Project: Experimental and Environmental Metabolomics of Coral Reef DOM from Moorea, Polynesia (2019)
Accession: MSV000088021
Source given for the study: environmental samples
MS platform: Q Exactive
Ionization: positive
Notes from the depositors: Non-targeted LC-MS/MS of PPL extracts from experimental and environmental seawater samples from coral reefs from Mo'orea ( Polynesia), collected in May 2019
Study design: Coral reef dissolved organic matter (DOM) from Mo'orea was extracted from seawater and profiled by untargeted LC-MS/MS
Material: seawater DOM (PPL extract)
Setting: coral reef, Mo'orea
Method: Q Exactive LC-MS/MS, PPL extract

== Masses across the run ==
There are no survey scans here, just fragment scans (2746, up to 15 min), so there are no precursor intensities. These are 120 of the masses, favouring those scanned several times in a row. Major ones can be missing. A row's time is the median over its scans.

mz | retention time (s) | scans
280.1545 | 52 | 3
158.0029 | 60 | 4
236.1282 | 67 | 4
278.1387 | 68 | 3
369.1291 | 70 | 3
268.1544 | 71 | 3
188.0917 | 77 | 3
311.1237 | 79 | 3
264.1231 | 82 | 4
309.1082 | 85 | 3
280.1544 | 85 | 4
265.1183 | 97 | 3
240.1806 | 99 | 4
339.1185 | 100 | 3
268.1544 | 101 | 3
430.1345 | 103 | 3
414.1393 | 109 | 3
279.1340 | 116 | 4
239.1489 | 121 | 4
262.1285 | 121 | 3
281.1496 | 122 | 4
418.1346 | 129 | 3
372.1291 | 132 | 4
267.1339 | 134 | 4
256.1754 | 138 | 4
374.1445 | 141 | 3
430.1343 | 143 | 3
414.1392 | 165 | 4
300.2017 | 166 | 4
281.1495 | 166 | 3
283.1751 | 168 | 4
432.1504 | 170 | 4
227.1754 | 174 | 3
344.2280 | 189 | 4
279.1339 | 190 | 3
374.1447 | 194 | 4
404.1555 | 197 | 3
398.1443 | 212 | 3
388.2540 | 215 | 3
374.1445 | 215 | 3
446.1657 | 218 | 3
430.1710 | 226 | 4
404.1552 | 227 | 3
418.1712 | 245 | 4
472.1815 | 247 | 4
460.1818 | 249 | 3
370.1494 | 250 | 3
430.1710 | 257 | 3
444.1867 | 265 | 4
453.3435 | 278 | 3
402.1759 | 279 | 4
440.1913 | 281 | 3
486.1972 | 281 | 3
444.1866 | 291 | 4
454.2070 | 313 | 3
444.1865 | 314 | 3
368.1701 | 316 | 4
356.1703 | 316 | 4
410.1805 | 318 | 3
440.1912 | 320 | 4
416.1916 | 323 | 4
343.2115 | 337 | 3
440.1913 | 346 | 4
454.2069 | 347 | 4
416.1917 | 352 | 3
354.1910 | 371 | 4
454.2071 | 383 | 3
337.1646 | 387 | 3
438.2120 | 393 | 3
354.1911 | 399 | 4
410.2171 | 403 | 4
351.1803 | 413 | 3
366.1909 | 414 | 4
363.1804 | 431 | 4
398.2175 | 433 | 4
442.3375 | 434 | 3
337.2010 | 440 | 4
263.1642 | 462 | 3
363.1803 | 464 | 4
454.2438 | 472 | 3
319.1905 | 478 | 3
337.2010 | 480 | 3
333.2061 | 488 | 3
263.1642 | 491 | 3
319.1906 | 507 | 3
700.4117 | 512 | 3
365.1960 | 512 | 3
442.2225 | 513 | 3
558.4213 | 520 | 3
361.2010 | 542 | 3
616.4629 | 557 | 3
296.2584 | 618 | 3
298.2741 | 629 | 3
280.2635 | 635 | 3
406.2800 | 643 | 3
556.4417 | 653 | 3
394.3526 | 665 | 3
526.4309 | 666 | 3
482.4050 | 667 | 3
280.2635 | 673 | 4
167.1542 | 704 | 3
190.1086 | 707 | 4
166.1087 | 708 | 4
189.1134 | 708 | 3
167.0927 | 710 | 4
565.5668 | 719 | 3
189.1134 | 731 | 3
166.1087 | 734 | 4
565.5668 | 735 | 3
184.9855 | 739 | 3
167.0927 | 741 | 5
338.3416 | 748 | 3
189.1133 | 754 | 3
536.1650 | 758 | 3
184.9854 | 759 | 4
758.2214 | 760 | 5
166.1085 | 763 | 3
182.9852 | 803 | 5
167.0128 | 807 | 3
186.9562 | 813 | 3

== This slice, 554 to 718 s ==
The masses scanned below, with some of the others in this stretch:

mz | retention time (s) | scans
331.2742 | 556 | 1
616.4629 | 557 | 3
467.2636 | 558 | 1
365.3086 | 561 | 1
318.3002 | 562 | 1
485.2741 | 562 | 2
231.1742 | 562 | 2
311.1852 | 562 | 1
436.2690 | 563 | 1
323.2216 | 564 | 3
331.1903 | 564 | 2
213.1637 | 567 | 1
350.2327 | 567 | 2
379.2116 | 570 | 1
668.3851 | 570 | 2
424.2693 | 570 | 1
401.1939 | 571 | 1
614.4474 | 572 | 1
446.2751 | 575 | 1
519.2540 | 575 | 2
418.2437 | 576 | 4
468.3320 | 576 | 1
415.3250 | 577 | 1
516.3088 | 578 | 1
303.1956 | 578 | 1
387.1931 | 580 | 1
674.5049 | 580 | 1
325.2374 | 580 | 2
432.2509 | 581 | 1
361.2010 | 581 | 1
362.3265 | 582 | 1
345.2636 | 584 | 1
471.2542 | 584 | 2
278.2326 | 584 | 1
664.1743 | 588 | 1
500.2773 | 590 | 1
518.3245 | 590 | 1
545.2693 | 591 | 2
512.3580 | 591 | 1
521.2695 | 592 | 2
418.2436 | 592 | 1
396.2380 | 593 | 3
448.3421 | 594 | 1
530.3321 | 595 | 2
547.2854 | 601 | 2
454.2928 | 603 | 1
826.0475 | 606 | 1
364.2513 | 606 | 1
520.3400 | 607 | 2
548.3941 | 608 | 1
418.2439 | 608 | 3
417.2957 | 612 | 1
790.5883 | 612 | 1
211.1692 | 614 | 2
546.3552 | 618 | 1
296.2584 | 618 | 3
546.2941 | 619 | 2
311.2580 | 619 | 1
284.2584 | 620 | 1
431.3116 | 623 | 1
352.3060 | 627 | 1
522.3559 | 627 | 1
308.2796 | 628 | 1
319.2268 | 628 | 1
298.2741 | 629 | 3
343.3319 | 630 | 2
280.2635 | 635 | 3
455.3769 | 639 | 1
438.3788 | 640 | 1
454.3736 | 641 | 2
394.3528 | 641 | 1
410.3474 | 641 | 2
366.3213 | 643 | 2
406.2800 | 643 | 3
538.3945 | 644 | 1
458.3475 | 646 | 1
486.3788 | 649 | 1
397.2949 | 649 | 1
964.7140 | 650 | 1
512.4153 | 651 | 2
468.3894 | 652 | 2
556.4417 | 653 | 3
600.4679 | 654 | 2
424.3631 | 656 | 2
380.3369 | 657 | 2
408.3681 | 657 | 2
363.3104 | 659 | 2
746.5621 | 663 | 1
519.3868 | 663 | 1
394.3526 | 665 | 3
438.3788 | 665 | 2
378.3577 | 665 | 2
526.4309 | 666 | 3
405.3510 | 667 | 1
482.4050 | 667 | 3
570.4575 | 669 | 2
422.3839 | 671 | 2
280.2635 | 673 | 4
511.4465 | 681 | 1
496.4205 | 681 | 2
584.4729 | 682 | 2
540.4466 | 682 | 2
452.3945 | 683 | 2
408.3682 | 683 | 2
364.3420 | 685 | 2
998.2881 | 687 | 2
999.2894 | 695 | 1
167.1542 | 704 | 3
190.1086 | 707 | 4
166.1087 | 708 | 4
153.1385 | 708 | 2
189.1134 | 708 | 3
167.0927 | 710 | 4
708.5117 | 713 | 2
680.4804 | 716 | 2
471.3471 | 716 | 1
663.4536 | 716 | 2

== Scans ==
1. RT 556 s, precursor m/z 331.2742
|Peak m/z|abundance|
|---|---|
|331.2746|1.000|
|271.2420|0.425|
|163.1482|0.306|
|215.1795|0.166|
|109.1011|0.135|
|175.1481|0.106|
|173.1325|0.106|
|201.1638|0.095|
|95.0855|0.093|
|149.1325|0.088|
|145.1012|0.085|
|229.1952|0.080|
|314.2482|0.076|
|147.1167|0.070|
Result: Ion formula probably C21H35N2O+. Another ion of the same compound would help confirm this.
Assigned peaks:
331.2746: precursor
314.2482: C21H32NO+ (NH3 lost)
271.2420: C20H31+ (CH4N2O lost)
229.1952: C17H25+ (C4H10N2O lost)
215.1795: C16H23+ (C5H12N2O lost)
201.1638: C15H21+ (C6H14N2O lost)
175.1481: C13H19+ (C8H16N2O lost)
173.1325: C13H17+ (C8H18N2O lost)
163.1482: C12H19+ (C9H16N2O lost)
149.1325: C11H17+ (C10H18N2O lost)
147.1167: C11H15+ (C10H20N2O lost)
145.1012: C11H13+ (C10H22N2O lost)
109.1011: C8H13+
95.0855: C7H11+

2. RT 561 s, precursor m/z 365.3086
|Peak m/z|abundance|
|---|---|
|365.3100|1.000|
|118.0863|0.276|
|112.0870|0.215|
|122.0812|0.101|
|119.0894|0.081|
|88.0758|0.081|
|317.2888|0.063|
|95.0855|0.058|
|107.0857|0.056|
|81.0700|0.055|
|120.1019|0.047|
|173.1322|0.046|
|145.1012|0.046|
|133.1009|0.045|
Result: Small ions: 145.1012 C11H13+, 133.1009 C10H13+, 122.0812 C4H12NO3+, 120.1019 C5H14NO2+, 118.0863 C5H12NO2+, 112.0870 C5H10N3+, 107.0857 C8H11+, 95.0855 C7H11+, 88.0758 C4H10NO+, 81.0700 C6H9+.

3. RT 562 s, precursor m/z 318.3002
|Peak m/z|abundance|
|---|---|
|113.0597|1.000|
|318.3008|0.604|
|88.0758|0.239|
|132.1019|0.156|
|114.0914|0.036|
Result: Ion formula probably C18H40NO3+. A better scan would help confirm this.
Assigned peaks:
318.3008: precursor
132.1019: C6H14NO2+ (C12H26O lost)
113.0597: C6H9O2+
88.0758: C4H10NO+

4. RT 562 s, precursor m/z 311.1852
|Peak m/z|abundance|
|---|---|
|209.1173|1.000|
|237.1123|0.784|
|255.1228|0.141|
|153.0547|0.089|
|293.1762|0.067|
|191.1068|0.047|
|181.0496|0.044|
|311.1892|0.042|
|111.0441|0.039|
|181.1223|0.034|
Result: Ion C17H27O5+, likely [M+H]+ of C17H26O5; structure open.
Assigned peaks:
255.1228: C13H19O5+ (C4H8 lost)
237.1123: C13H17O4+ (C4H10O lost)
209.1173: C12H17O3+ (C5H10O2 lost)
191.1068: C12H15O2+ (C5H12O3 lost)
181.0496: C9H9O4+ (C8H18O lost)
153.0547: C8H9O3+ (C9H18O2 lost)

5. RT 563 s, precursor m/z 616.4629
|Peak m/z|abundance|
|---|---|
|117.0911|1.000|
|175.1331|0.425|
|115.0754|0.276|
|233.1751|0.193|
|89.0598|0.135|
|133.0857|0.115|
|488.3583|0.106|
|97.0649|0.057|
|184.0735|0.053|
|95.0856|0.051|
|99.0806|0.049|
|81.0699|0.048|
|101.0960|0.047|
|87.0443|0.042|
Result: Likely PPG (10), CC(O)COC(C)COC(C)COC(C)COC(C)COC(C)COC(C)COC(C)COC(C)COC(C)CO or a close isomer (C30H62O11, [M+NH4]+). Class: Organooxygen compounds.
Candidates for C30H62O11 [M+NH4]+, with the chance of each:
PPG (10), CC(O)COC(C)COC(C)COC(C)COC(C)COC(C)COC(C)COC(C)COC(C)COC(C)CO: 0.46
CC(O)COC(C)COC(C)COC(C)COC(C)COCC(C)OCC(C)OCC(C)OCC(C)OCC(C)O: 0.05
other: 0.49
Assigned peaks:
233.1751: C12H25O4+
175.1331: C9H19O3+
133.0857: C6H13O3+
117.0911: C6H13O2+
115.0754: C6H11O2+
101.0960: C6H13O+
99.0806: C6H11O+
97.0649: C6H9O+
95.0856: C7H11+
89.0598: C4H9O2+
87.0443: C4H7O2+
81.0699: C6H9+

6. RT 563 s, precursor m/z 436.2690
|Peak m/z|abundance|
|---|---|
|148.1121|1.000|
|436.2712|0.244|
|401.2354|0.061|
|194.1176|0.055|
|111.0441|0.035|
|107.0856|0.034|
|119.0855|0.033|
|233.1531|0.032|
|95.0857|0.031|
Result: Ion formula probably C24H38NO6+.
Assigned peaks:
436.2712: precursor
194.1176: C11H16NO2+
148.1121: C10H14N+

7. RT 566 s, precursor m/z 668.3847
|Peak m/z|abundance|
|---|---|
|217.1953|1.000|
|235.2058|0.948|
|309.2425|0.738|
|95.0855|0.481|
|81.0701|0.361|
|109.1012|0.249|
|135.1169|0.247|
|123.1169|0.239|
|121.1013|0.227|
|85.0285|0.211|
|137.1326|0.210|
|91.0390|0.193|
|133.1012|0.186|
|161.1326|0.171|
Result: Ion formula probably C31H58NO14+.
Assigned peaks:
309.2425: C19H33O3+
235.2058: C16H27O+
217.1953: C16H25+
161.1326: C12H17+
137.1326: C10H17+
135.1169: C10H15+
133.1012: C10H13+
123.1169: C9H15+
121.1013: C9H13+
109.1012: C8H13+
95.0855: C7H11+
91.0390: C3H7O3+
85.0285: C4H5O2+
81.0701: C6H9+

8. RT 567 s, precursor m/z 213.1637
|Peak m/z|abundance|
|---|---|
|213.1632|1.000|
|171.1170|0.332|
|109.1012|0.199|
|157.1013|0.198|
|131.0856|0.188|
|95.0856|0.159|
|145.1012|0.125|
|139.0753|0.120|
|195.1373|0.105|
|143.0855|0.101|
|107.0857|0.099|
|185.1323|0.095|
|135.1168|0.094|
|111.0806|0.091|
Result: The ion is C16H21+.
Assigned peaks:
213.1632: precursor
185.1323: C14H17+ (C2H4 lost)
171.1170: C13H15+ (C3H6 lost)
157.1013: C12H13+ (C4H8 lost)
145.1012: C11H13+ (C5H8 lost)
143.0855: C11H11+ (C5H10 lost)
135.1168: C10H15+ (C6H6 lost)
131.0856: C10H11+ (C6H10 lost)
109.1012: C8H13+ (C8H8 lost)
107.0857: C8H11+ (C8H10 lost)
95.0856: C7H11+ (C9H10 lost)

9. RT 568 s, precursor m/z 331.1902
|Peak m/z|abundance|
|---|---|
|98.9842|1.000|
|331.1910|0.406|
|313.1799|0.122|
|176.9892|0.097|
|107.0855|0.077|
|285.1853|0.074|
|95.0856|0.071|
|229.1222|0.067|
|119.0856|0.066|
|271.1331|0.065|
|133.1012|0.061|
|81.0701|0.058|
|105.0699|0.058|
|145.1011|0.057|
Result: The ion is C20H27O4+. Much of the strong signal is not assigned to this ion.

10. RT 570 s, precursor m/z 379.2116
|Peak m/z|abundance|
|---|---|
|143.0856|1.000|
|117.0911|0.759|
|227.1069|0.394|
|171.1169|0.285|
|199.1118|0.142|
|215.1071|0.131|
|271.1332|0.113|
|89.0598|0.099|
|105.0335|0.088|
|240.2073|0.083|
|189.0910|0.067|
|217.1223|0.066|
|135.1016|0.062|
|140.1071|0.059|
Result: Ion C21H31O6+, likely [M+H]+ of C21H30O6; structure open.
Assigned peaks:
217.1223: C14H17O2+ (C7H14O4 lost)
215.1071: C14H15O2+ (C7H16O4 lost)
199.1118: C14H15O+ (C7H16O5 lost)
189.0910: C12H13O2+ (C9H18O4 lost)
171.1169: C13H15+
143.0856: C11H11+
135.1016: C6H15O3+
117.0911: C6H13O2+
105.0335: C7H5O+

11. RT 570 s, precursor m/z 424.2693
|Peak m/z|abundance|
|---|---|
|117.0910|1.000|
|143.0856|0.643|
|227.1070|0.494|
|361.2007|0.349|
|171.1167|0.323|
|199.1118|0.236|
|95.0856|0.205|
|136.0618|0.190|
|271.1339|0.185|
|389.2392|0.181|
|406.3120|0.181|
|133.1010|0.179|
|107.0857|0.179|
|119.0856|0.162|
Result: Ion C23H38NO6+, likely [M+NH4]+ of C23H34O6; structure open.
Assigned peaks:
361.2007: C21H29O5+
227.1070: C15H15O2+
199.1118: C14H15O+
171.1167: C13H15+
143.0856: C11H11+
133.1010: C10H13+
119.0856: C9H11+
117.0910: C6H13O2+
107.0857: C8H11+
95.0856: C7H11+

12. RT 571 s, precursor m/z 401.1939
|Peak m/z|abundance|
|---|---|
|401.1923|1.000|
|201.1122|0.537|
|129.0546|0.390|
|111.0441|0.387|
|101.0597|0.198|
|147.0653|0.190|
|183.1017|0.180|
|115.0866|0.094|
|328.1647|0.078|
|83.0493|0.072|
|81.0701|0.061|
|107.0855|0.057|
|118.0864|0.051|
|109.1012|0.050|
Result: Comes out with scan 10, and together they fit one molecule, C21H30O6, as [M+H]+ there and [M+Na]+ here. So this ion is probably C21H30NaO6+.
Assigned peaks:
401.1923: precursor
328.1647: C18H25NaO4+•
201.1122: C10H17O4+
183.1017: C10H15O3+
147.0653: C6H11O4+
129.0546: C6H9O3+
111.0441: C6H7O2+
109.1012: C8H13+
107.0855: C8H11+
101.0597: C5H9O2+
83.0493: C5H7O+
81.0701: C6H9+

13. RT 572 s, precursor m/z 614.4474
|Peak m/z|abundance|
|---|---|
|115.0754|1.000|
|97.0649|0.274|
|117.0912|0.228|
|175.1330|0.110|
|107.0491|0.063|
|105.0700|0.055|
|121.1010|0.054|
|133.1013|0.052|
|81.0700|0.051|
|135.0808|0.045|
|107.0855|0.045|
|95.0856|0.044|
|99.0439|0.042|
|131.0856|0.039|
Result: Ion C30H64NO11+, likely [M+NH4]+ of C30H60O11; structure open. Class: Organooxygen compounds.
Candidates for C30H60O11 [M+NH4]+, with the chance of each:
CC(O)COC(C)COC(C)COC(C)COC(C)COC(C)COC(C)COC(C)COC(C)COCC1CO1 (in silico): 0.14
CC(CO)OCC(C)OCC(C)OCC(C)OCC(C)OCC(C)OCC(C)OCC(C)OCC(C)OCC1CO1 (in silico): 0.03
other: 0.83
Assigned peaks:
175.1330: C9H19O3+
135.0808: C9H11O+
133.1013: C10H13+
121.1010: C9H13+
117.0912: C6H13O2+
115.0754: C6H11O2+
107.0855: C8H11+
107.0491: C7H7O+
105.0700: C8H9+
99.0439: C5H7O2+
97.0649: C6H9O+
95.0856: C7H11+
81.0700: C6H9+

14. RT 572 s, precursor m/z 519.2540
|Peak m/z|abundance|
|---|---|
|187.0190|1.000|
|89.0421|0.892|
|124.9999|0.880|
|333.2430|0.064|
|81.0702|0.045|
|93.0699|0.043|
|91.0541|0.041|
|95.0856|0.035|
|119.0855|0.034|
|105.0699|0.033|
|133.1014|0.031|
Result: Ion formula probably C25H44O7PS+.
Assigned peaks:
333.2430: C21H33O3+ (C4H11O4PS lost)
187.0190: C4H12O4PS+
124.9999: C2H6O4P+
93.0699: C7H9+
91.0541: C7H7+
89.0421: C4H9S+
81.0702: C6H9+

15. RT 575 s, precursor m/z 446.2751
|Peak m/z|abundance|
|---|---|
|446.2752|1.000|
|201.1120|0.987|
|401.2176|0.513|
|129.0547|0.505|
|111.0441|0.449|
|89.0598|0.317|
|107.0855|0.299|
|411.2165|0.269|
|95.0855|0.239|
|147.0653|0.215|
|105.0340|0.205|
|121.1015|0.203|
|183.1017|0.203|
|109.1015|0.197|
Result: Ion C22H40NO8+, likely [M+NH4]+ of C22H36O8; structure open.
Assigned peaks:
446.2752: precursor
401.2176: C20H33O8+ (C2H7N lost)
201.1120: C10H17O4+
183.1017: C10H15O3+
147.0653: C6H11O4+
129.0547: C6H9O3+
121.1015: C9H13+
111.0441: C6H7O2+
109.1015: C8H13+
107.0855: C8H11+
105.0340: C7H5O+
95.0855: C7H11+
89.0598: C4H9O2+

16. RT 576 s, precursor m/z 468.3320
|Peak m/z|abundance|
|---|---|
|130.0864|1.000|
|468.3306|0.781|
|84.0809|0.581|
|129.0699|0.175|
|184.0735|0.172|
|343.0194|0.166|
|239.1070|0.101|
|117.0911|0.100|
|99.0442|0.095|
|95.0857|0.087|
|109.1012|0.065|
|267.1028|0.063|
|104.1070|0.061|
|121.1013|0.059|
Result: Ion formula probably C26H46NO6+. Another ion of the same compound would help confirm this.
Assigned peaks:
468.3306: precursor
239.1070: C16H15O2+
130.0864: C6H12NO2+
129.0699: C10H9+
121.1013: C9H13+
117.0911: C6H13O2+
109.1012: C8H13+
104.1070: C5H14NO+
99.0442: C5H7O2+
95.0857: C7H11+
84.0809: C5H10N+

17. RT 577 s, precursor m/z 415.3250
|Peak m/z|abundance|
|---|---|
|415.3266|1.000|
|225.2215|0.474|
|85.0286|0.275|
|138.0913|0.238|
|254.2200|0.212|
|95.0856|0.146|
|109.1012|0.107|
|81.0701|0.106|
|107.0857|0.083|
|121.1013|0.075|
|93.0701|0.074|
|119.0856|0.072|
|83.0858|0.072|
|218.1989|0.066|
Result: Small ions: 138.0913 C8H12NO+, 121.1013 C9H13+, 119.0856 C9H11+, 109.1012 C8H13+, 107.0857 C8H11+, 95.0856 C7H11+, 93.0701 C7H9+, 85.0286 C4H5O2+, 83.0858 C6H11+, 81.0701 C6H9+.

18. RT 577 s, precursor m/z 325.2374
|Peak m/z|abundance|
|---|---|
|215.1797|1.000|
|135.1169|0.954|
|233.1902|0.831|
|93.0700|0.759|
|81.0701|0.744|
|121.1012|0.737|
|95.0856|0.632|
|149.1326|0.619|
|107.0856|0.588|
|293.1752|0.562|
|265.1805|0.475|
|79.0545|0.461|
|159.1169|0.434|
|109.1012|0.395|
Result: Probably MG 16:3, C19H32O4, as [M+H]+.
Assigned peaks:
265.1805: C16H25O3+ (C3H8O lost)
233.1902: C16H25O+ (C3H8O3 lost)
215.1797: C16H23+
159.1169: C12H15+
149.1326: C11H17+ (C8H16O4 lost)
135.1169: C10H15+ (C9H18O4 lost)
121.1012: C9H13+
109.1012: C8H13+
107.0856: C8H11+
95.0856: C7H11+
93.0700: C7H9+
81.0701: C6H9+
79.0545: C6H7+

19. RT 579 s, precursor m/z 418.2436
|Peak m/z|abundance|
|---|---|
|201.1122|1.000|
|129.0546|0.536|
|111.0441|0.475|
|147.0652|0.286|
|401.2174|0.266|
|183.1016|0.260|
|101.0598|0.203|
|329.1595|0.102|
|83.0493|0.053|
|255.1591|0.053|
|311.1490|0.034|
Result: Level 3: C20H32O8 | [M+NH4]+ | (AA-BD)2 cylic or isomer | O=C1CCCCC(=O)OCCCCOC(=O)CCCCC(=O)OCCCCO1.
Assigned peaks:
401.2174: C20H33O8+ (NH3 lost)
255.1591: C14H23O4+ (C6H13NO4 lost)
201.1122: C10H17O4+
183.1016: C10H15O3+
147.0652: C6H11O4+
129.0546: C6H9O3+
111.0441: C6H7O2+
101.0598: C5H9O2+
83.0493: C5H7O+

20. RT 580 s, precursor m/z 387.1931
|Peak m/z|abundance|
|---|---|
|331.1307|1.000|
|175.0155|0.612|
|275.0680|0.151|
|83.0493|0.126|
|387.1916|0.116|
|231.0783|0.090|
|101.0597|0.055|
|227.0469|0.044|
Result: Ranked ion formulas (unconfirmed): C19H32O6P+ 0.62; C24H28NaO3+ 0.11. Top candidate: [M+H]+ of C19H31O6P. If C19H32O6P+: peaks explained: 331.1307 C15H24O6P+, 275.0680 C11H16O6P+, 231.0783 C10H16O4P+, 227.0469 C10H12O4P+, 175.0155 C6H8O4P+, 101.0597 C5H9O2+, 83.0493 C5H7O+. Losses from the precursor: C4H8 to 331.1307.

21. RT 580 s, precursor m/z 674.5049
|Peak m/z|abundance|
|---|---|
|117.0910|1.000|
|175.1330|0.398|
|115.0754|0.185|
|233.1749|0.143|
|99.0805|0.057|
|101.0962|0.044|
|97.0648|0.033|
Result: Likely PPG (11), CC(O)COC(C)COC(C)COC(C)COC(C)COC(C)COC(C)COC(C)COC(C)COC(C)COC(C)CO (C33H68O12, [M+NH4]+). Class: Organooxygen compounds.
Candidates for C33H68O12 [M+NH4]+, with the chance of each:
PPG (11), CC(O)COC(C)COC(C)COC(C)COC(C)COC(C)COC(C)COC(C)COC(C)COC(C)COC(C)CO: 0.71
other: 0.29
Assigned peaks:
233.1749: C12H25O4+
175.1330: C9H19O3+
117.0910: C6H13O2+
115.0754: C6H11O2+
101.0962: C6H13O+
99.0805: C6H11O+

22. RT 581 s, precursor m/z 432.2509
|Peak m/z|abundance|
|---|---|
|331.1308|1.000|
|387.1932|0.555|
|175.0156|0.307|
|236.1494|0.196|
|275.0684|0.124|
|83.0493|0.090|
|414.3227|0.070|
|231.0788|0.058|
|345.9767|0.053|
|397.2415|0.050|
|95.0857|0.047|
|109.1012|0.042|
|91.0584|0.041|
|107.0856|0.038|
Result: Ranked ion formulas (unconfirmed): C21H39NO6P+ 0.29. Losses from the precursor: C2H7N to 387.1932. Small ions: 83.0493 C5H7O+.

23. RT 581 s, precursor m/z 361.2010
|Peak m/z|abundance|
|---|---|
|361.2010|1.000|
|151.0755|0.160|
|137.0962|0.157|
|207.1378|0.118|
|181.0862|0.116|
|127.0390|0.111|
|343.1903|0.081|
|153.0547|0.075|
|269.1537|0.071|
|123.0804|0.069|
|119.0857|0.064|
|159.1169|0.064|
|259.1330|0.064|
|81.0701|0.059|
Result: The ion is C21H29O5+.
Assigned peaks:
361.2010: precursor
343.1903: C21H27O4+ (H2O lost)
269.1537: C18H21O2+ (C3H8O3 lost)
259.1330: C16H19O3+ (C5H10O2 lost)
207.1378: C13H19O2+ (C8H10O3 lost)
181.0862: C10H13O3+ (C11H16O2 lost)
159.1169: C12H15+
153.0547: C8H9O3+
151.0755: C9H11O2+
137.0962: C9H13O+
127.0390: C6H7O3+
123.0804: C8H11O+
119.0857: C9H11+
81.0701: C6H9+

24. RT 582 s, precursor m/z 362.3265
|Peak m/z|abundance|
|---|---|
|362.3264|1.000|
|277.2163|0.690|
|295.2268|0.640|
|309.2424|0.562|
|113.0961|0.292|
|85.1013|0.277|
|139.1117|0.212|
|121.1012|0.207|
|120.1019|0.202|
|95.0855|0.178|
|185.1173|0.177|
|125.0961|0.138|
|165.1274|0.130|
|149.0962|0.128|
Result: Ion C20H44NO4+, likely [M]+ of C20H44NO4; structure open.
Assigned peaks:
362.3264: precursor
185.1173: C10H17O3+
165.1274: C11H17O+
149.0962: C10H13O+
139.1117: C9H15O+
125.0961: C8H13O+
121.1012: C9H13+
120.1019: C5H14NO2+
113.0961: C7H13O+
95.0855: C7H11+
85.1013: C6H13+

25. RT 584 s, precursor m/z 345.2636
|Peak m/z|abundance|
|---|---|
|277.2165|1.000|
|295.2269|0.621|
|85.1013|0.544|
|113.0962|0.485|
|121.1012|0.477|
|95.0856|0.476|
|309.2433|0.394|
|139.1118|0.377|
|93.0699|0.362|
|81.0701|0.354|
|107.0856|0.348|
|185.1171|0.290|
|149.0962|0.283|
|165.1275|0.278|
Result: Tentatively the lipid FA 18:1;O3 methyl ester (C19H36O5, [M+H]+).
Assigned peaks:
309.2433: C19H33O3+ (2 H2O lost)
295.2269: C18H31O3+
277.2165: C18H29O2+
185.1171: C10H17O3+ (C9H20O2 lost)
165.1275: C11H17O+
149.0962: C10H13O+
139.1118: C9H15O+
121.1012: C9H13+
113.0962: C7H13O+
107.0856: C8H11+
95.0856: C7H11+
93.0699: C7H9+
85.1013: C6H13+
81.0701: C6H9+

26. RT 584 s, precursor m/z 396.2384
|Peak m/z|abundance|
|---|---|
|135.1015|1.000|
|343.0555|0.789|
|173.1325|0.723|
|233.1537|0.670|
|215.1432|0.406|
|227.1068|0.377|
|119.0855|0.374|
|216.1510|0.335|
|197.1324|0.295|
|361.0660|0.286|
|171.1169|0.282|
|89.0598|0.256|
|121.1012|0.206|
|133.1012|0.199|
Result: Ion C21H34NO6+, likely [M+NH4]+ of C21H30O6; structure open.
Assigned peaks:
233.1537: C15H21O2+ (C6H13NO4 lost)
216.1510: C15H20O+•
215.1432: C15H19O+ (C6H15NO5 lost)
197.1324: C15H17+
173.1325: C13H17+
171.1169: C13H15+
135.1015: C6H15O3+
133.1012: C10H13+
121.1012: C9H13+
119.0855: C9H11+

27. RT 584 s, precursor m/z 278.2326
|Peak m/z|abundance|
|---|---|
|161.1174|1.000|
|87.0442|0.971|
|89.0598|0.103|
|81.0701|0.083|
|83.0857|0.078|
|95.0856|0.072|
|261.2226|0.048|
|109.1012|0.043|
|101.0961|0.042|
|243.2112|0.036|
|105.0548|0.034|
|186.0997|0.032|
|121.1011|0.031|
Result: Ranked ion formulas (unconfirmed): C14H32NO4+ 0.81. If C14H32NO4+: assigned product ions: 161.1174 C8H17O3+, 109.1012 C8H13+, 101.0961 C6H13O+, 95.0856 C7H11+, 87.0442 C4H7O2+, 83.0857 C6H11+, 81.0701 C6H9+.

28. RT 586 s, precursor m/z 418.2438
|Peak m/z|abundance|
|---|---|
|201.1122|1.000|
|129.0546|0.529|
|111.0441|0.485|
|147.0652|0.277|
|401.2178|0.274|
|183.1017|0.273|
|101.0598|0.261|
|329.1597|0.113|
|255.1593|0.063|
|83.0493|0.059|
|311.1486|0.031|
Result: The ion is C20H36NO8+.
Assigned peaks:
401.2178: C20H33O8+ (NH3 lost)
329.1597: C16H25O7+ (C4H11NO lost)
255.1593: C14H23O4+ (C6H13NO4 lost)
201.1122: C10H17O4+
183.1017: C10H15O3+
147.0652: C6H11O4+
129.0546: C6H9O3+
111.0441: C6H7O2+
101.0598: C5H9O2+
83.0493: C5H7O+

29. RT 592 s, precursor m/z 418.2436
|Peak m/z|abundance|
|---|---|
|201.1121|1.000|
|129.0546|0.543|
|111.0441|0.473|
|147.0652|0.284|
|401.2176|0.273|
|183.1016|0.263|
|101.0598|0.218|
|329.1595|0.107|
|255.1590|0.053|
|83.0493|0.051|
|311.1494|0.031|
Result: The ion is C20H36NO8+.
Assigned peaks:
401.2176: C20H33O8+ (NH3 lost)
329.1595: C16H25O7+ (C4H11NO lost)
255.1590: C14H23O4+ (C6H13NO4 lost)
201.1121: C10H17O4+
183.1016: C10H15O3+
147.0652: C6H11O4+
129.0546: C6H9O3+
111.0441: C6H7O2+
101.0598: C5H9O2+
83.0493: C5H7O+

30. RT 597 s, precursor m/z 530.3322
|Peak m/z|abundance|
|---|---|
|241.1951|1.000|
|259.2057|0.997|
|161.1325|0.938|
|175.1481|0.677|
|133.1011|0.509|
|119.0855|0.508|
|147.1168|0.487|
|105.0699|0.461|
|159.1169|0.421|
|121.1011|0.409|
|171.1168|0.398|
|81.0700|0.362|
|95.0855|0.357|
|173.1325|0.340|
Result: Ion C27H48NO9+, likely [M+NH4]+ of C27H44O9; structure open.
Assigned peaks:
259.2057: C18H27O+
241.1951: C18H25+
175.1481: C13H19+
173.1325: C13H17+
171.1168: C13H15+
161.1325: C12H17+
159.1169: C12H15+
147.1168: C11H15+
133.1011: C10H13+
121.1011: C9H13+
119.0855: C9H11+
105.0699: C8H9+
95.0855: C7H11+
81.0700: C6H9+

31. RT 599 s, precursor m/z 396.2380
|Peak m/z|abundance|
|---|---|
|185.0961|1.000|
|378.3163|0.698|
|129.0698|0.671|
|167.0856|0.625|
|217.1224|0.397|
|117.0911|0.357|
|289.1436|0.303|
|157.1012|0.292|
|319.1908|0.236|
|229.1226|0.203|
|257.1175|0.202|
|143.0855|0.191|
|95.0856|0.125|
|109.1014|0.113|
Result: Ion C21H34NO6+, likely [M+NH4]+ of C21H30O6; structure open.
Assigned peaks:
319.1908: C19H27O4+ (C2H7NO2 lost)
217.1224: C14H17O2+ (C7H17NO4 lost)
185.0961: C13H13O+
167.0856: C13H11+
157.1012: C12H13+
143.0855: C11H11+
129.0698: C10H9+
117.0911: C6H13O2+
109.1014: C8H13+
95.0856: C7H11+

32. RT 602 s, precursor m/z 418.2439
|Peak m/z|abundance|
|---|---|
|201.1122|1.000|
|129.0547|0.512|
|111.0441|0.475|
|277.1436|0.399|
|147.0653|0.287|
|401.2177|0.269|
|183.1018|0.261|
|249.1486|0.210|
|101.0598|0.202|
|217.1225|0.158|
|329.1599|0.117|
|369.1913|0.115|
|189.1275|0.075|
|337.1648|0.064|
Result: The ion is C20H36NO8+.
Assigned peaks:
401.2177: C20H33O8+ (NH3 lost)
369.1913: C19H29O7+
337.1648: C18H25O6+
329.1599: C16H25O7+ (C4H11NO lost)
217.1225: C14H17O2+
201.1122: C10H17O4+
189.1275: C13H17O+
183.1018: C10H15O3+
147.0653: C6H11O4+
129.0547: C6H9O3+
111.0441: C6H7O2+
101.0598: C5H9O2+

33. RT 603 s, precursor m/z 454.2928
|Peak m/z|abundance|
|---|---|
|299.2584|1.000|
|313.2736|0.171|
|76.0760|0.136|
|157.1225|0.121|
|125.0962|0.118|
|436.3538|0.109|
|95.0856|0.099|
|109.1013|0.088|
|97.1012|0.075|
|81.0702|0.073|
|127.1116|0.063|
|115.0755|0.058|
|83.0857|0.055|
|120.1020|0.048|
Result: Ion C21H45NO7P+, likely [M+H]+ of C21H44NO7P; structure open. Class: Glycerophospholipids.
Assigned peaks:
313.2736: C19H37O3+ (C2H8NO4P lost)
299.2584: C18H35O3+ (C3H10NO4P lost)
157.1225: C9H17O2+
127.1116: C8H15O+
125.0962: C8H13O+
120.1020: C5H14NO2+
115.0755: C6H11O2+
109.1013: C8H13+
97.1012: C7H13+
95.0856: C7H11+
83.0857: C6H11+
81.0702: C6H9+
76.0760: C3H10NO+

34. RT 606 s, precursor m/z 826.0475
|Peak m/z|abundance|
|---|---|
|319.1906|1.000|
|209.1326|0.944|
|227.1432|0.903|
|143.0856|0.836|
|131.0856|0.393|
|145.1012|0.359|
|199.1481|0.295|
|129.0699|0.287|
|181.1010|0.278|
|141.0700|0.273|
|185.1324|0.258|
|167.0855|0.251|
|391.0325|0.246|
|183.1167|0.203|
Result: Small ions: 145.1012 C11H13+, 143.0856 C11H11+, 141.0700 C11H9+, 131.0856 C10H11+, 129.0699 C10H9+.

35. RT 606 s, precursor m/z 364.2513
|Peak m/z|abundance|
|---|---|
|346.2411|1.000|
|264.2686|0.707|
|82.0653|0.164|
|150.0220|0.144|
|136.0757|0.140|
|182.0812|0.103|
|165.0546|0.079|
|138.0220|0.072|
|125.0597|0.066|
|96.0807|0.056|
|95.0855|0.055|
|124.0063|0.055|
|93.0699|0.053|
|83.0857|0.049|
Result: Ion C18H38NO4S+, likely [M+H]+ of C18H37NO4S; structure open.
Candidates for C18H37NO4S [M+H]+, with the chance of each:
CCCCCCCCCCCCCC=CC(O)C(N)CS(=O)(=O)O (in silico): 0.20
other: 0.80
Assigned peaks:
346.2411: C18H36NO3S+ (H2O lost)
264.2686: C18H34N+
150.0220: C4H8NO3S+
138.0220: C3H8NO3S+
136.0757: C8H10NO+
125.0597: C7H9O2+
124.0063: C2H6NO3S+
96.0807: C6H10N+
95.0855: C7H11+
93.0699: C7H9+
83.0857: C6H11+
82.0653: C5H8N+

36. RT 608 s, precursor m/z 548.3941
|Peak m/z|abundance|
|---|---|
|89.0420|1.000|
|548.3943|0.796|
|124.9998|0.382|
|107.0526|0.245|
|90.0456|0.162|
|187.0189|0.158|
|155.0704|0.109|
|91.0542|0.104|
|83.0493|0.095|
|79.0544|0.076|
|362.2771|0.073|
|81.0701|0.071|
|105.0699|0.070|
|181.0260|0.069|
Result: Small ions: 155.0704 C8H11O3+, 105.0699 C8H9+, 91.0542 C7H7+, 83.0493 C5H7O+, 81.0701 C6H9+, 79.0544 C6H7+.

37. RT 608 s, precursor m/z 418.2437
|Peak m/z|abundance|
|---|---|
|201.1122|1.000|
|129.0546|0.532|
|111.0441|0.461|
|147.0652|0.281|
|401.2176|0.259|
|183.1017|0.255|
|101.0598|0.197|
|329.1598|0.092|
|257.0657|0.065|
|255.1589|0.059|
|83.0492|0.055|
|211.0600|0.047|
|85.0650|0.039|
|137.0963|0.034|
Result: The ion is C20H36NO8+.
Assigned peaks:
401.2176: C20H33O8+ (NH3 lost)
329.1598: C16H25O7+ (C4H11NO lost)
255.1589: C14H23O4+ (C6H13NO4 lost)
211.0600: C10H11O5+
201.1122: C10H17O4+
183.1017: C10H15O3+
147.0652: C6H11O4+
129.0546: C6H9O3+
111.0441: C6H7O2+
101.0598: C5H9O2+
83.0492: C5H7O+

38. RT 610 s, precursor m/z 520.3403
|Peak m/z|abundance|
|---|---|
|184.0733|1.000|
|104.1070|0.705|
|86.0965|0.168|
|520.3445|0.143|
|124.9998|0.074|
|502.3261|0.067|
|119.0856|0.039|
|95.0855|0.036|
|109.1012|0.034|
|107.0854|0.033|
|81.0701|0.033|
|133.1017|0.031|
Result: Lipid: LPC 18:2 (C26H50NO7P, [M+H]+).
Assigned peaks:
520.3445: precursor
184.0733: C5H15NO4P+
124.9998: C2H6O4P+
104.1070: C5H14NO+
86.0965: C5H12N+

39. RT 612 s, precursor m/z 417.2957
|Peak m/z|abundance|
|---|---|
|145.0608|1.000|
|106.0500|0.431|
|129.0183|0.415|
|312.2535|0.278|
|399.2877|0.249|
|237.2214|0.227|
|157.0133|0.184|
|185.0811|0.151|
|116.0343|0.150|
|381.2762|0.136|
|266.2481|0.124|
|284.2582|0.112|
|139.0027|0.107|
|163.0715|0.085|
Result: Ion C21H41N2O6+, likely [M+H]+ of C21H40N2O6; structure open. Class: Carboxylic acids and derivatives.
Candidates for C21H40N2O6 [M+H]+, with the chance of each:
CCCCCCCCCCCCCC(O)CC(=O)NCC(=O)NC(CO)C(=O)O (in silico): 0.15
CC(C)CCCCCCCCCCC(O)CC(=O)NCC(=O)NC(CO)C(=O)O (in silico): 0.06
other: 0.79
Assigned peaks:
381.2762: C21H37N2O4+ (2 H2O lost)
312.2535: C18H34NO3+ (C3H7NO3 lost)
284.2582: C17H34NO2+ (C4H7NO4 lost)
266.2481: C17H32NO+ (C4H9NO5 lost)
237.2214: C16H29O+ (C5H12N2O5 lost)
185.0811: C9H13O4+
163.0715: C5H11N2O4+
157.0133: C6H5O5+
145.0608: C5H9N2O3+
129.0183: C5H5O4+
116.0343: C4H6NO3+
106.0500: C3H8NO3+

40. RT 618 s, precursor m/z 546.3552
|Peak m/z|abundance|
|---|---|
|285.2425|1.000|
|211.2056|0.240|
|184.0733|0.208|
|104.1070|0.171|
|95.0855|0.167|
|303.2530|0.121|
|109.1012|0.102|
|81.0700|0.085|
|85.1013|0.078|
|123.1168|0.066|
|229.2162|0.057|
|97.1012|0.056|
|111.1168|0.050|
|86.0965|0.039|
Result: Tentatively the lipid LPC 20:3 (C28H52NO7P, [M+H]+). A better scan would help confirm this.
Assigned peaks:
303.2530: C17H35O4+
285.2425: C17H33O3+
229.2162: C14H29O2+
211.2056: C14H27O+
184.0733: C5H15NO4P+
123.1168: C9H15+
111.1168: C8H15+
109.1012: C8H13+
104.1070: C5H14NO+
97.1012: C7H13+
95.0855: C7H11+
85.1013: C6H13+
81.0700: C6H9+

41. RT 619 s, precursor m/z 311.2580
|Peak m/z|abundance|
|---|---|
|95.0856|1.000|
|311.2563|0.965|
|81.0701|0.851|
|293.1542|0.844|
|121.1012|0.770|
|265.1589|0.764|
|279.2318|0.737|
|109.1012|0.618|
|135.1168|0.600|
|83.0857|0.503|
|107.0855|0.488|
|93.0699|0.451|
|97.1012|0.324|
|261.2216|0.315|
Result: The ion is C19H35O3+.
Assigned peaks:
311.2563: precursor
279.2318: C18H31O2+ (CH4O lost)
261.2216: C18H29O+
135.1168: C10H15+ (C9H20O3 lost)
121.1012: C9H13+ (C10H22O3 lost)
109.1012: C8H13+
107.0855: C8H11+
97.1012: C7H13+
95.0856: C7H11+
93.0699: C7H9+
83.0857: C6H11+
81.0701: C6H9+

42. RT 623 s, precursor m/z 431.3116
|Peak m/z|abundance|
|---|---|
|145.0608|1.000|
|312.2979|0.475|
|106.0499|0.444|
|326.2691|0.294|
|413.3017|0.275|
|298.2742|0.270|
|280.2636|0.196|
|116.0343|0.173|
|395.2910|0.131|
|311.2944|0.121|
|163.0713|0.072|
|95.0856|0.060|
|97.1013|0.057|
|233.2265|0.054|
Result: Ion C22H43N2O6+, likely [M+H]+ of C22H42N2O6; structure open. Class: Carboxylic acids and derivatives.
Candidates for C22H42N2O6 [M+H]+, with the chance of each:
N-3-hydroxy-13-methyl-hexadecanoyl glycyl-serine, CC(C)CCCCCCCCCCCC(O)CC(=O)NCC(=O)NC(CO)C(=O)O: 0.12
CCCCCCCCCCCCCCC(O)CC(=O)NCC(=O)NC(CO)C(=O)O (in silico): 0.05
other: 0.83
Assigned peaks:
413.3017: C22H41N2O5+ (H2O lost)
395.2910: C22H39N2O4+ (2 H2O lost)
326.2691: C19H36NO3+ (C3H7NO3 lost)
311.2944: C20H39O2+ (C2H4N2O4 lost)
298.2742: C18H36NO2+ (C4H7NO4 lost)
280.2636: C18H34NO+ (C4H9NO5 lost)
233.2265: C17H29+ (C5H14N2O6 lost)
163.0713: C5H11N2O4+
145.0608: C5H9N2O3+
116.0343: C4H6NO3+
106.0499: C3H8NO3+
97.1013: C7H13+
95.0856: C7H11+

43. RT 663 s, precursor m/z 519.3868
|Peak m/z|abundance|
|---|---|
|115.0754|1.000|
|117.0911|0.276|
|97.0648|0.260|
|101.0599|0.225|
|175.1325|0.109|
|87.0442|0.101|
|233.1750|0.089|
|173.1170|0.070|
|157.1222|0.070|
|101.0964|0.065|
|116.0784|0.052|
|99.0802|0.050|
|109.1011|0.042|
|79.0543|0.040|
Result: Ranked ion formulas (unconfirmed): C32H55O3S+ 0.47. Small ions: 173.1170 C9H17O3+, 157.1222 C9H17O2+, 117.0911 C6H13O2+, 115.0754 C6H11O2+, 101.0964 C6H13O+, 101.0599 C5H9O2+, 99.0802 C6H11O+, 97.0648 C6H9O+, 87.0442 C4H7O2+.

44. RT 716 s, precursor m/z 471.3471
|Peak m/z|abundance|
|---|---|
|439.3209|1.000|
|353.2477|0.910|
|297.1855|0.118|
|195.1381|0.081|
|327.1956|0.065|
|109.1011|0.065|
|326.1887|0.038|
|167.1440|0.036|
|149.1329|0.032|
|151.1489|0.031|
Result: The ion is C30H47O4+.
Assigned peaks:
439.3209: C29H43O3+ (CH4O lost)
353.2477: C24H33O2+ (C6H14O2 lost)
327.1956: C21H27O3+ (C9H20O lost)
297.1855: C20H25O2+ (C10H22O2 lost)
195.1381: C12H19O2+
109.1011: C8H13+

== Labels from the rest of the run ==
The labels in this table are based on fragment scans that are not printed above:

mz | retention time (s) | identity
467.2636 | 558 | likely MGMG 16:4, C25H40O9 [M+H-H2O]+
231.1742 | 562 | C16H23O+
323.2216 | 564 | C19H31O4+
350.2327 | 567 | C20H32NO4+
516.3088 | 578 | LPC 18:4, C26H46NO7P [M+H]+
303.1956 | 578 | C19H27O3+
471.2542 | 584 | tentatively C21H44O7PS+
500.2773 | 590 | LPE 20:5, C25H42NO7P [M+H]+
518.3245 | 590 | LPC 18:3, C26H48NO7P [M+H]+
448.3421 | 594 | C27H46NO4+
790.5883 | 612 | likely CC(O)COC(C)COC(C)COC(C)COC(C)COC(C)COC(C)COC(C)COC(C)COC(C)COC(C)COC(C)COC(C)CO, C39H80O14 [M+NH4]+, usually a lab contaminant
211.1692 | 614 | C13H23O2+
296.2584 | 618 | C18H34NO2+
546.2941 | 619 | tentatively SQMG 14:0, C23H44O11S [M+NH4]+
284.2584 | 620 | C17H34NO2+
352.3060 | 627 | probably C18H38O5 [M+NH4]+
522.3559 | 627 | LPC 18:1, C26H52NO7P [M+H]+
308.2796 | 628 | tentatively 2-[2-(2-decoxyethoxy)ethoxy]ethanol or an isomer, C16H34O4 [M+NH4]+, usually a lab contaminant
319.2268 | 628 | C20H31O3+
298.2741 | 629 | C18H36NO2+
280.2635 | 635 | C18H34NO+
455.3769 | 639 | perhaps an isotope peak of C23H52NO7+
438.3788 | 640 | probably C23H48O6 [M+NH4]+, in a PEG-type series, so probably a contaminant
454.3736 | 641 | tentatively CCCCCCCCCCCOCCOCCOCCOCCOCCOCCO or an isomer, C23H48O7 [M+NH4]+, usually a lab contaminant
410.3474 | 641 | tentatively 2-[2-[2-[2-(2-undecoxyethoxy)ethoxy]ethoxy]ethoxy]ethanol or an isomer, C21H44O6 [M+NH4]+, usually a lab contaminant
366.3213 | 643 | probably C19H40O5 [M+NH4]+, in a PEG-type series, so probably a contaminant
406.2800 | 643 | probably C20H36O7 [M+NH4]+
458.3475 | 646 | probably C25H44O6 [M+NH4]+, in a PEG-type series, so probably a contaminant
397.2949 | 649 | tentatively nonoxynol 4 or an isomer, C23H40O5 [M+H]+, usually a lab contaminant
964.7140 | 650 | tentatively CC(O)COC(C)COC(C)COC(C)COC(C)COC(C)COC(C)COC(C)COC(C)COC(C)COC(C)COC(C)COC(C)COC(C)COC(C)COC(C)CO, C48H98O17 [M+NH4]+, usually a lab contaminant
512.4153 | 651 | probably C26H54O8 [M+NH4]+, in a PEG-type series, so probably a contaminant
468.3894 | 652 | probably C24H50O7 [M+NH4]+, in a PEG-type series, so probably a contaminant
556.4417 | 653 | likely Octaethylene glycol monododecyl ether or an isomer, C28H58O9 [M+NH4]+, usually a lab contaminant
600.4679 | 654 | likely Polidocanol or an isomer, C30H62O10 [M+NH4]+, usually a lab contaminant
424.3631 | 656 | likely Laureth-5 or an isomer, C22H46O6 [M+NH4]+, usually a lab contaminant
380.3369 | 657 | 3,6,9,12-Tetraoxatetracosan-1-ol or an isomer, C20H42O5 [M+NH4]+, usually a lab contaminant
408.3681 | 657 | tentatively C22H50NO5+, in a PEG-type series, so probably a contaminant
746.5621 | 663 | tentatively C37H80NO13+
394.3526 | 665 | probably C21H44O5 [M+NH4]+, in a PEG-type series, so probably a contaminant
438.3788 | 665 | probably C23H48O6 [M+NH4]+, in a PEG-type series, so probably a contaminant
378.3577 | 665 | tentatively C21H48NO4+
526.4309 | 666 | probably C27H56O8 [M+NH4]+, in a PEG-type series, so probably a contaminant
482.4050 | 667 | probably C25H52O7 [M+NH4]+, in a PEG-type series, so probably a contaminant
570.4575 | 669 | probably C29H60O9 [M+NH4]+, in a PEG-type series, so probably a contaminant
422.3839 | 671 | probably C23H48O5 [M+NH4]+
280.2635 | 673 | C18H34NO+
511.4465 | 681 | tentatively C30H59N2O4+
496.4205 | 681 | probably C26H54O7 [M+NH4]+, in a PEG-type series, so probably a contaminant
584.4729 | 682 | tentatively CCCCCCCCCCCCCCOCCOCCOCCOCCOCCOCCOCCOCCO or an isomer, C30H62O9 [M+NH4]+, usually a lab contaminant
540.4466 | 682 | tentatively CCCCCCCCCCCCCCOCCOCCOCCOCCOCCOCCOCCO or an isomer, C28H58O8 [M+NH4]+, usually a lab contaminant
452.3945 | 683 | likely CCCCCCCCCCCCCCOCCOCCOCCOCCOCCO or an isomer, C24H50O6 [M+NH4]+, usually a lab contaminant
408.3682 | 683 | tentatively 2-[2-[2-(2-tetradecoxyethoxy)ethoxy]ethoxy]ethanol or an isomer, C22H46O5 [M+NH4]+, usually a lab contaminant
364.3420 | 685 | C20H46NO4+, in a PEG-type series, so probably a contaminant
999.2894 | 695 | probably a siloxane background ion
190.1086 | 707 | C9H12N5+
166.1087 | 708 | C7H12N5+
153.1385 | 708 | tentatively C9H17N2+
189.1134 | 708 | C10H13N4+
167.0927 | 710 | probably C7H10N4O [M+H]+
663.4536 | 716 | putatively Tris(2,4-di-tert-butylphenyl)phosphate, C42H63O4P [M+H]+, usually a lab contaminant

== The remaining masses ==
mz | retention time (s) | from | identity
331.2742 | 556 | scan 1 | tentatively C21H35N2O+
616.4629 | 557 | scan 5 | likely PPG (10) or an isomer, C30H62O11 [M+NH4]+, usually a lab contaminant
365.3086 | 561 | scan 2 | unlabelled
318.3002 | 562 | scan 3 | tentatively C18H40NO3+
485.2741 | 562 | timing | probably [M+H]+ of the molecule that gives 467.2636 (likely MGMG 16:4)
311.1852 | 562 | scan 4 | probably C17H26O5 [M+H]+
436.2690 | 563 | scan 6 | tentatively C24H38NO6+
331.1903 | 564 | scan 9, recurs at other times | probably C20H27O4+ (the spectrum may be mixed) (perhaps background, or a peak's tail)
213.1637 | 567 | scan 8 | C16H21+
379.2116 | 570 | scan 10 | probably C21H30O6 [M+H]+
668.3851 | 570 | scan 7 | tentatively C31H58NO14+
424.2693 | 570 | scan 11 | probably C23H34O6 [M+NH4]+
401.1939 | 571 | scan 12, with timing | probably [M+Na]+ of the molecule that gives 379.2116 (C21H30O6)
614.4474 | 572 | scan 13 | probably C30H60O11 [M+NH4]+
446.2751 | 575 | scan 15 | probably C22H36O8 [M+NH4]+
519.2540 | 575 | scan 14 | tentatively C25H44O7PS+
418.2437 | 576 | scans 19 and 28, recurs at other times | tentatively (AA-BD)2 cylic or an isomer, C20H32O8 [M+NH4]+, usually a lab contaminant (perhaps background, or a peak's tail)
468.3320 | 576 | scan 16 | tentatively C26H46NO6+
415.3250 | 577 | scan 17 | unlabelled
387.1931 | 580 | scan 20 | unlabelled
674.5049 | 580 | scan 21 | likely PPG (11), C33H68O12 [M+NH4]+, usually a lab contaminant
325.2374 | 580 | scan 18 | likely MG 16:3, C19H32O4 [M+H]+
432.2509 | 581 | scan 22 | unlabelled
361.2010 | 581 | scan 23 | C21H29O5+
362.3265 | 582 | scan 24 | probably C20H44NO4 [M]+
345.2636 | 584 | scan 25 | tentatively FA 18:1;O3 methyl ester, C19H36O5 [M+H]+
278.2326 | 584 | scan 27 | unlabelled
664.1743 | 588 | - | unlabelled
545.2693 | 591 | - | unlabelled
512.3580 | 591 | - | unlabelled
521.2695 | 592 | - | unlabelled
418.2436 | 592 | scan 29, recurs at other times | C20H36NO8+ (perhaps background, or a peak's tail)
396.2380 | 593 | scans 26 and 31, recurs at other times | probably C21H30O6 [M+NH4]+ (perhaps background, or a peak's tail)
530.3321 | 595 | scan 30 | probably C27H44O9 [M+NH4]+
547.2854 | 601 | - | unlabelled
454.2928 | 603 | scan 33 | probably C21H44NO7P [M+H]+
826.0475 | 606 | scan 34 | unlabelled
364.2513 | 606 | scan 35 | probably C18H37NO4S [M+H]+
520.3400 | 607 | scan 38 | LPC 18:2, C26H50NO7P [M+H]+
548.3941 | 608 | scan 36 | unlabelled
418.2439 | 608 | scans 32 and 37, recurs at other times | C20H36NO8+ (perhaps background, or a peak's tail)
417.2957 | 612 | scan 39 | probably C21H40N2O6 [M+H]+
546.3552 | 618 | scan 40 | tentatively LPC 20:3, C28H52NO7P [M+H]+
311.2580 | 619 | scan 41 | C19H35O3+
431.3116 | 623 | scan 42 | probably C22H42N2O6 [M+H]+
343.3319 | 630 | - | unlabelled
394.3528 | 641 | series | likely an ethoxylated polymer, in a series 44.026 Da apart in neutral mass
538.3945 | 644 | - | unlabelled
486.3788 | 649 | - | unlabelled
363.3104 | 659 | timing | probably [M+H]+ of the molecule that gives 380.3369 (3,6,9,12-Tetraoxatetracosan-1-ol or an isomer), usually a lab contaminant
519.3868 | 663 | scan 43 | unlabelled
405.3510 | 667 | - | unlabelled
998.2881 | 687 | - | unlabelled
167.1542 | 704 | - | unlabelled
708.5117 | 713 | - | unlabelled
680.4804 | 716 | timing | probably [M+NH4]+ of the molecule that gives 663.4536 (putatively Tris(2,4-di-tert-butylphenyl)phosphate), usually a lab contaminant
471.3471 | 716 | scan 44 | C30H47O4+

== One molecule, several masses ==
- At 558 s, 2 masses probably come from one molecule, likely MGMG 16:4 (C25H40O9): 467.2636 [M+H-H2O]+ and 485.2741 [M+H]+.
- At 570 s, 2 masses probably come from one molecule, C21H30O6: 379.2116 [M+H]+ and 401.1939 [M+Na]+.
- At 657 s, 2 masses probably come from one molecule, 3,6,9,12-Tetraoxatetracosan-1-ol or an isomer (C20H42O5), usually a lab contaminant: 380.3369 [M+NH4]+ and 363.3104 [M+H]+.
- At 716 s, 2 masses probably come from one molecule, putatively Tris(2,4-di-tert-butylphenyl)phosphate (C42H63O4P), usually a lab contaminant: 663.4536 [M+H]+ and 680.4804 [M+NH4]+.